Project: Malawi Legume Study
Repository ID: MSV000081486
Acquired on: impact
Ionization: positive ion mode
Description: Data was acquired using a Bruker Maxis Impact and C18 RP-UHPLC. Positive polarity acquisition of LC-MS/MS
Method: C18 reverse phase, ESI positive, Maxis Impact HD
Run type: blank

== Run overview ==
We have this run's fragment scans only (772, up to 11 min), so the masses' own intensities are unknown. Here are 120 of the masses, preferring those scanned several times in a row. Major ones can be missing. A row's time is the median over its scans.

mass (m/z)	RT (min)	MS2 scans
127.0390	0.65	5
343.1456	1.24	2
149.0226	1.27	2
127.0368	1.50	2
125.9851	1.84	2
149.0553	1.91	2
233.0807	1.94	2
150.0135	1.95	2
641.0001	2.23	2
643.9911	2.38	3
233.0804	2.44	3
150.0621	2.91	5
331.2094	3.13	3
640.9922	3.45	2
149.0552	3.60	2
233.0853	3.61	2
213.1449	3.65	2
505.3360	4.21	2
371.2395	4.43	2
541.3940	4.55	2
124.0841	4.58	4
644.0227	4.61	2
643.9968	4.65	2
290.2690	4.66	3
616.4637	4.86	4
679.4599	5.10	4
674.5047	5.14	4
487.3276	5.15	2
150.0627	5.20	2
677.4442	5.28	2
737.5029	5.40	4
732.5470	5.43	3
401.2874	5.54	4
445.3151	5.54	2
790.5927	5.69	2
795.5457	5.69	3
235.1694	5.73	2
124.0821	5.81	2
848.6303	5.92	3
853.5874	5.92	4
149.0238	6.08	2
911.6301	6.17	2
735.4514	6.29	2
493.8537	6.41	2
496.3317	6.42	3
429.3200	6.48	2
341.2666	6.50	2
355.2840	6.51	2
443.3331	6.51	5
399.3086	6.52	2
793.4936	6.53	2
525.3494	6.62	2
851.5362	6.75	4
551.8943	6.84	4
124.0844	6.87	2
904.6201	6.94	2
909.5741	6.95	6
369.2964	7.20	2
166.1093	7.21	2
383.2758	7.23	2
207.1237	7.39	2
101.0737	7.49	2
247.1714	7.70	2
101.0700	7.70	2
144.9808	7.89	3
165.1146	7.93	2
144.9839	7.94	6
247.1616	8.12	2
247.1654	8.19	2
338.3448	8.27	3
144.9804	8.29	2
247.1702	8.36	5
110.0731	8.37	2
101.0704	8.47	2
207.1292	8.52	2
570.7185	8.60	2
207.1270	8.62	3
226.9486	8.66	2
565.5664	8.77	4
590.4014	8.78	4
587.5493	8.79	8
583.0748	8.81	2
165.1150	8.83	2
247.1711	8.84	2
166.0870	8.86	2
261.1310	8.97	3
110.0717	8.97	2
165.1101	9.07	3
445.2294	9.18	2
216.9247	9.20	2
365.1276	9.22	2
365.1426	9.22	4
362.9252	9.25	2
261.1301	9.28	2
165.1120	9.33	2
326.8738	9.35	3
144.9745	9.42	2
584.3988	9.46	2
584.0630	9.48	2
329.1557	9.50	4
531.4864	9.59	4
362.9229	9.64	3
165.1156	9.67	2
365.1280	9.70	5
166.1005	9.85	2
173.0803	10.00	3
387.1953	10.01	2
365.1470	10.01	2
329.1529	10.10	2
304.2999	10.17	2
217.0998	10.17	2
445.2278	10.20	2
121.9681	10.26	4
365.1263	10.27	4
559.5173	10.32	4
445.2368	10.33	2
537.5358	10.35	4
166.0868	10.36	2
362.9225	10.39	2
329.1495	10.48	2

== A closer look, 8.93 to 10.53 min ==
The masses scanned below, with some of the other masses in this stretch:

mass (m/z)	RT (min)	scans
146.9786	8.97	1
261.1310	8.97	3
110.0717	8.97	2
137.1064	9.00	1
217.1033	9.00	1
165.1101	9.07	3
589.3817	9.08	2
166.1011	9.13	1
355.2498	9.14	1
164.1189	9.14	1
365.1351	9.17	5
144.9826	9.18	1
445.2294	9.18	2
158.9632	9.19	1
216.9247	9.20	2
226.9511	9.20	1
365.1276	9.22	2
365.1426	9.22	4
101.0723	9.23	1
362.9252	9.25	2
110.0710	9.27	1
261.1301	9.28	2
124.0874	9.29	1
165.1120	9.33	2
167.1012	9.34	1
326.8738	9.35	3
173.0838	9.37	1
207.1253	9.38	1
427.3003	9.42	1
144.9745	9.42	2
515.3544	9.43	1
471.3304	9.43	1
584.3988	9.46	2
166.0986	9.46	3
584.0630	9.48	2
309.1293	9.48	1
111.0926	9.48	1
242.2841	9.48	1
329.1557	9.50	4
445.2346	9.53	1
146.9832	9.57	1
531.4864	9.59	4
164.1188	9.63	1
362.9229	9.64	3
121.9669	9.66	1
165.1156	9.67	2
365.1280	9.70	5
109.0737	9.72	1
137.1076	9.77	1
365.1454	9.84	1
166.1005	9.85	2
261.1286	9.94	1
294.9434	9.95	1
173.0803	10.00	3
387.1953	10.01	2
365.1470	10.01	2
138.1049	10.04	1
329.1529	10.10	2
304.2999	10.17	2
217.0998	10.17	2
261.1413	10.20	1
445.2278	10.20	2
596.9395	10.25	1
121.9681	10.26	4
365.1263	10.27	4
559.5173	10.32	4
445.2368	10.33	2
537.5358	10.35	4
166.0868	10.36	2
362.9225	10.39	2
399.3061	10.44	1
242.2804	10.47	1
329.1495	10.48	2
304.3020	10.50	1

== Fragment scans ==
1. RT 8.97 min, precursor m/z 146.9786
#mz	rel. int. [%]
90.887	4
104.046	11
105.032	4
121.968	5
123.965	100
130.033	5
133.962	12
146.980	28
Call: Likely inorganic or metal-containing ion.

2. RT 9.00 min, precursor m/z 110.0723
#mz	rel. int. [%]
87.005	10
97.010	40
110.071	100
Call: Composition C5H8N3+; not identified further. This scan alone may not settle the call.

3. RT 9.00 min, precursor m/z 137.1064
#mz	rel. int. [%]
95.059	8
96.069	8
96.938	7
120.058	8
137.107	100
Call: Ion formula probably C8H13N2+. This scan alone may not settle the call.

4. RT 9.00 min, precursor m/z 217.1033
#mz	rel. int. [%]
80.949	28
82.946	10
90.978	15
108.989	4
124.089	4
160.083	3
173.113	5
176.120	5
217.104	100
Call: Likely inorganic or metal-containing ion.

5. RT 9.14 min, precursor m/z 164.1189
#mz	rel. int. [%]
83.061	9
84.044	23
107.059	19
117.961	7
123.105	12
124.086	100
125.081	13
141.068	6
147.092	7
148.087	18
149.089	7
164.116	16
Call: Likely formula C9H13N3 ([M+H]+, ion C9H14N3+).
Assigned peaks:
- 83.061 C4H7N2+ (loss of C5H7N)
- 124.086 C6H10N3+ (loss of C3H4)
- 147.092 C9H11N2+ (loss of NH3)
- 148.087 C8H10N3+ (loss of CH4)

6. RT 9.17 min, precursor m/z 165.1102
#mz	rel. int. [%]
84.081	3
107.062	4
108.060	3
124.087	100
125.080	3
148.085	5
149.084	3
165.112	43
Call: Ion formula probably C6H14N4Na+. The call may need more than this one scan.
Assigned peaks:
- 124.087 C6H10N3+
- 148.085 C6H11N3Na+ (loss of NH3)
- 165.112 C6H14N4Na+ precursor

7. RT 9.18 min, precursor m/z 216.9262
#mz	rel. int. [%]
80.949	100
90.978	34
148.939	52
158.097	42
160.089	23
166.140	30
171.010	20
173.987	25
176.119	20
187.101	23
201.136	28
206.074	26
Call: Likely inorganic or metal-containing ion. This scan alone may not settle the call.

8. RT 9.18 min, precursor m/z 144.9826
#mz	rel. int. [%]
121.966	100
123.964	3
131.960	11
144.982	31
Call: Likely inorganic or metal-containing ion.

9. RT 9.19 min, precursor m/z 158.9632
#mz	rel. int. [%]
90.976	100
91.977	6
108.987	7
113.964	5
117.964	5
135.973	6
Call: Likely salt cluster ion.

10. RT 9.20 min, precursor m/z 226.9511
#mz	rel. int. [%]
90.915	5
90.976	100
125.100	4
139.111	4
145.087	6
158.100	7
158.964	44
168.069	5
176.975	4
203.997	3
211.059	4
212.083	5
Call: Likely salt cluster ion. This scan alone may not settle the call.

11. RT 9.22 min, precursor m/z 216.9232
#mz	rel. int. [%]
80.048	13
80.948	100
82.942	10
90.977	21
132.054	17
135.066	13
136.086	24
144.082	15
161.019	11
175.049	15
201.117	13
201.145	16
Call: Reads as salt cluster ion (C2H2O4ClNa4+). This scan alone may not settle the call.

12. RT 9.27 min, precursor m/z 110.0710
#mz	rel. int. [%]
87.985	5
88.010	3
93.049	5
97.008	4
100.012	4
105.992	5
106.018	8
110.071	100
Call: Composition C5H8N3+; not identified further. This scan alone may not settle the call.

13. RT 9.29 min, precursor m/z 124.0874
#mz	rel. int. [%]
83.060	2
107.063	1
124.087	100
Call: Composition C6H10N3+; not identified further. This scan alone may not settle the call.
Assigned peaks:
- 83.060 C4H7N2+ (loss of C2H3N)
- 124.087 C6H10N3+ precursor

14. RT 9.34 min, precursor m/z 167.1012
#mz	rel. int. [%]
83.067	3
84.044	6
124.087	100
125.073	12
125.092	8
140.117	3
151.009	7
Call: Likely formula C8H11N3O ([M+H]+, ion C8H12N3O+). Class: Organonitrogen compounds. What was isolated is the M+1 isotope of that ion.

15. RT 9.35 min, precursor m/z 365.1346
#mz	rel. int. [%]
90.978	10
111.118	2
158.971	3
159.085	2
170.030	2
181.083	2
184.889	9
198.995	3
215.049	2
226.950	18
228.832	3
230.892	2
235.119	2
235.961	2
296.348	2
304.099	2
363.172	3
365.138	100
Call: Ion formula probably C20H22NaO5+. This scan alone may not settle the call.

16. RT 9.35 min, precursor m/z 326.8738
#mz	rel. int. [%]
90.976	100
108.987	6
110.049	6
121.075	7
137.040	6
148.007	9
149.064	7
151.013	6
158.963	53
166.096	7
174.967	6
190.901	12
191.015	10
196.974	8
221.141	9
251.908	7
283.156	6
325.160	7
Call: Reads as salt cluster ion (C2H4O4Cl2F3Na3K+). This scan alone may not settle the call.

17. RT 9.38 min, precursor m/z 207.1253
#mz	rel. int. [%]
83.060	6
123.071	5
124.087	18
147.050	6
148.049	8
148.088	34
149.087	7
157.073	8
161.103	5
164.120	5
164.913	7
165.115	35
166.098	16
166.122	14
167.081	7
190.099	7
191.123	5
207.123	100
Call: Composition C10H15N4O+; not identified further.
Assigned peaks:
- 83.060 C4H7N2+
- 124.087 C6H10N3+ (loss of C4H5NO)
- 148.049 C7H6N3O+ (loss of C3H9N)
- 148.088 C8H10N3+ (loss of C2H5NO)
- 166.098 C8H12N3O+ (loss of C2H3N)
- 190.099 C10H12N3O+ (loss of NH3)
- 207.123 C10H15N4O+ precursor

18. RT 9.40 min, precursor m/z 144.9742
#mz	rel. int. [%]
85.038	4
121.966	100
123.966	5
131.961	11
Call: Likely inorganic or metal-containing ion.

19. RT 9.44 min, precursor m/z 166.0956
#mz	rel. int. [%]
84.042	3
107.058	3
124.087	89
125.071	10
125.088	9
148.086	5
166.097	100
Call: Ion formula probably C10H13O2+. What was isolated is the M+1 isotope of that ion.

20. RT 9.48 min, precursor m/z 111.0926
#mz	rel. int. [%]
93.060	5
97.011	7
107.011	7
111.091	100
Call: Ion formula probably C6H11N2+. This scan alone may not settle the call.

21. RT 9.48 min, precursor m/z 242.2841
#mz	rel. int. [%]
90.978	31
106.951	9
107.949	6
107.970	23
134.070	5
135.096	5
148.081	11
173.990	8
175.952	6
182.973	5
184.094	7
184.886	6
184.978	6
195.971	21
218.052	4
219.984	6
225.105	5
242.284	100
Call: Ion formula probably C16H36N+.

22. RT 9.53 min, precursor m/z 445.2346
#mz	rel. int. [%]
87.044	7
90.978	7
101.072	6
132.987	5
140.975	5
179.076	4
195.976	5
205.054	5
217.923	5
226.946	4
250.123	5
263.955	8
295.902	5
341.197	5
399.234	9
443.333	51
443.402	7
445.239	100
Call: Fragments with one fitting formula: 101.072 C4H9N2O+, 87.044 C4H7O2+.

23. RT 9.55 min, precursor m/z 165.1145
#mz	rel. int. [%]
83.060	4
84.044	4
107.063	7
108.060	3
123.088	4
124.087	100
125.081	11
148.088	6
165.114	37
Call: Ion formula probably C8H13N4+. This scan alone may not settle the call.
Assigned peaks:
- 124.087 C6H10N3+ (loss of C2H3N)
- 125.081 C5H9N4+ (loss of C3H4)
- 165.114 C8H13N4+ precursor

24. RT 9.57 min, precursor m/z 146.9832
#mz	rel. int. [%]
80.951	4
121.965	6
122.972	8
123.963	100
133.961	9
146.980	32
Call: Likely inorganic or metal-containing ion.

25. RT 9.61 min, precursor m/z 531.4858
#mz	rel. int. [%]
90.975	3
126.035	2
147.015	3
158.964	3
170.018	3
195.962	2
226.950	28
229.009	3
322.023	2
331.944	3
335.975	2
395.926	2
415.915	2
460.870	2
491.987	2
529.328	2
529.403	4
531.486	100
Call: Composition C32H64N2NaO2+; not identified further. Another ion of the same compound would help confirm this.

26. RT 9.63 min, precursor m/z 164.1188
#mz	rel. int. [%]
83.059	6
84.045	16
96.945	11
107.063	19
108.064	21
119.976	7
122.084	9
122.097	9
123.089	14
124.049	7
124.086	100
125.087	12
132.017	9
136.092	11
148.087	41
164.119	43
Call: Likely formula C9H13N3 ([M+H]+, ion C9H14N3+). This scan alone may not settle the call.
Assigned peaks:
- 83.059 C4H7N2+ (loss of C5H7N)
- 122.097 C8H12N+ (loss of CH2N2)
- 124.086 C6H10N3+ (loss of C3H4)
- 148.087 C8H10N3+ (loss of CH4)
- 164.119 C9H14N3+ precursor

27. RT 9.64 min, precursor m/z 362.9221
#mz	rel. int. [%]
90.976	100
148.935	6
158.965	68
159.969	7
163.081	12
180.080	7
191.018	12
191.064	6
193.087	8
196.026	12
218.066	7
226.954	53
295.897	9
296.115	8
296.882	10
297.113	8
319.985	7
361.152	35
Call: Likely inorganic or metal-containing ion.

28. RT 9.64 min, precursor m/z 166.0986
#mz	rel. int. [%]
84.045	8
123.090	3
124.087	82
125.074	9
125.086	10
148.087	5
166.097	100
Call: Fragments with one fitting formula: 84.045 C4H6NO+. Tentative formulas, best first: C8H12N3O+ 0.27.

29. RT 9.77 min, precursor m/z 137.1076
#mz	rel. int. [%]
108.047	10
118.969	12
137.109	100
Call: Ion formula probably C8H13N2+. This scan alone may not settle the call.

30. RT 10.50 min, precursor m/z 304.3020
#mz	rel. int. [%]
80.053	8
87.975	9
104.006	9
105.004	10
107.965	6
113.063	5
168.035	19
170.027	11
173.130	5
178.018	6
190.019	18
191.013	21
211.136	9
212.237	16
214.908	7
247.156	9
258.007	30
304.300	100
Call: Ion formula probably C21H38N+. This scan alone may not settle the call.

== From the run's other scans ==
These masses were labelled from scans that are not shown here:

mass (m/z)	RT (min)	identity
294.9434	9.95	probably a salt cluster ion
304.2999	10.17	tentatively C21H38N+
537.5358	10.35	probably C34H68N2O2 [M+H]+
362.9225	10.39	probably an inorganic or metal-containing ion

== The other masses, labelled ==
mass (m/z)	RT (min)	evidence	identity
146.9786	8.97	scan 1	probably an inorganic or metal-containing ion
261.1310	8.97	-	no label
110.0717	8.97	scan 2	probably C5H8N3+
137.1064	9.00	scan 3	tentatively C8H13N2+
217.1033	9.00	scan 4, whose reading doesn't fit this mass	no label
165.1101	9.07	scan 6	tentatively C6H14N4Na+
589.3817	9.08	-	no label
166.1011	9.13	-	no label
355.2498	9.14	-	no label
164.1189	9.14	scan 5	probably C9H13N3 [M+H]+
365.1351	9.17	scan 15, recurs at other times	tentatively C20H22NaO5+ (perhaps background, or a peak's tail)
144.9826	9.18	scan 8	probably an inorganic or metal-containing ion
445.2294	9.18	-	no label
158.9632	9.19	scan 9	probably a salt cluster ion
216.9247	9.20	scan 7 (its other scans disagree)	probably an inorganic or metal-containing ion
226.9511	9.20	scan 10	probably a salt cluster ion
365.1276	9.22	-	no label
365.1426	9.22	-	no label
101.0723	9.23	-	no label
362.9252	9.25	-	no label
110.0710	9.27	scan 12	probably C5H8N3+
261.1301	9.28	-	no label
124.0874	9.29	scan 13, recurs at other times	probably C6H10N3+ (perhaps background, or a peak's tail)
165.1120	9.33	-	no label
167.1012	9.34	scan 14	perhaps an isotope peak of C8H12N3O+
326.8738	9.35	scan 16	probably a salt cluster ion
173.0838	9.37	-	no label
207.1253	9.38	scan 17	C10H15N4O+
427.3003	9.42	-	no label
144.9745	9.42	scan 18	probably an inorganic or metal-containing ion
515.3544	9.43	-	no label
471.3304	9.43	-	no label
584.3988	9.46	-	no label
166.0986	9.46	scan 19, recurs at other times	perhaps an isotope peak of C10H13O2+ (perhaps background, or a peak's tail)
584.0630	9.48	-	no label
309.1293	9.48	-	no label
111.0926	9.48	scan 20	tentatively C6H11N2+
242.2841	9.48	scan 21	tentatively C16H36N+
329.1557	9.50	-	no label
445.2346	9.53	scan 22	no label
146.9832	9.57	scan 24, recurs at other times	probably an inorganic or metal-containing ion (perhaps background, or a peak's tail)
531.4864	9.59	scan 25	probably C32H64N2NaO2+
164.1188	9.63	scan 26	probably C9H13N3 [M+H]+
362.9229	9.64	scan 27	probably an inorganic or metal-containing ion
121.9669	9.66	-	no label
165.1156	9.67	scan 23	tentatively C8H13N4+
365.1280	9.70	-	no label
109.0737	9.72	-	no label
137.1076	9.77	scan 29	tentatively C8H13N2+
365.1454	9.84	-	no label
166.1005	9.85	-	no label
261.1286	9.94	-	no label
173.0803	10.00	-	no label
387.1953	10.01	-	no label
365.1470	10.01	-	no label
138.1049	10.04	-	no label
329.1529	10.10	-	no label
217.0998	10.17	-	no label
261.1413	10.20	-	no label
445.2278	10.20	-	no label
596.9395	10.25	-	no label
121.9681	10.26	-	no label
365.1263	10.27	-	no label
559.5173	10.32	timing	probably [M+Na]+ of the molecule that gives 537.5358 (C34H68N2O2)
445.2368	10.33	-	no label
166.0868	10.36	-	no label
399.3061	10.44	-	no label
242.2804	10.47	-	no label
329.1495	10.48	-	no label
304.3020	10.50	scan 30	tentatively C21H38N+

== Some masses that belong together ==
- At 10.35 min, 2 masses probably come from one molecule, C34H68N2O2: 537.5358 [M+H]+ and 559.5173 [M+Na]+.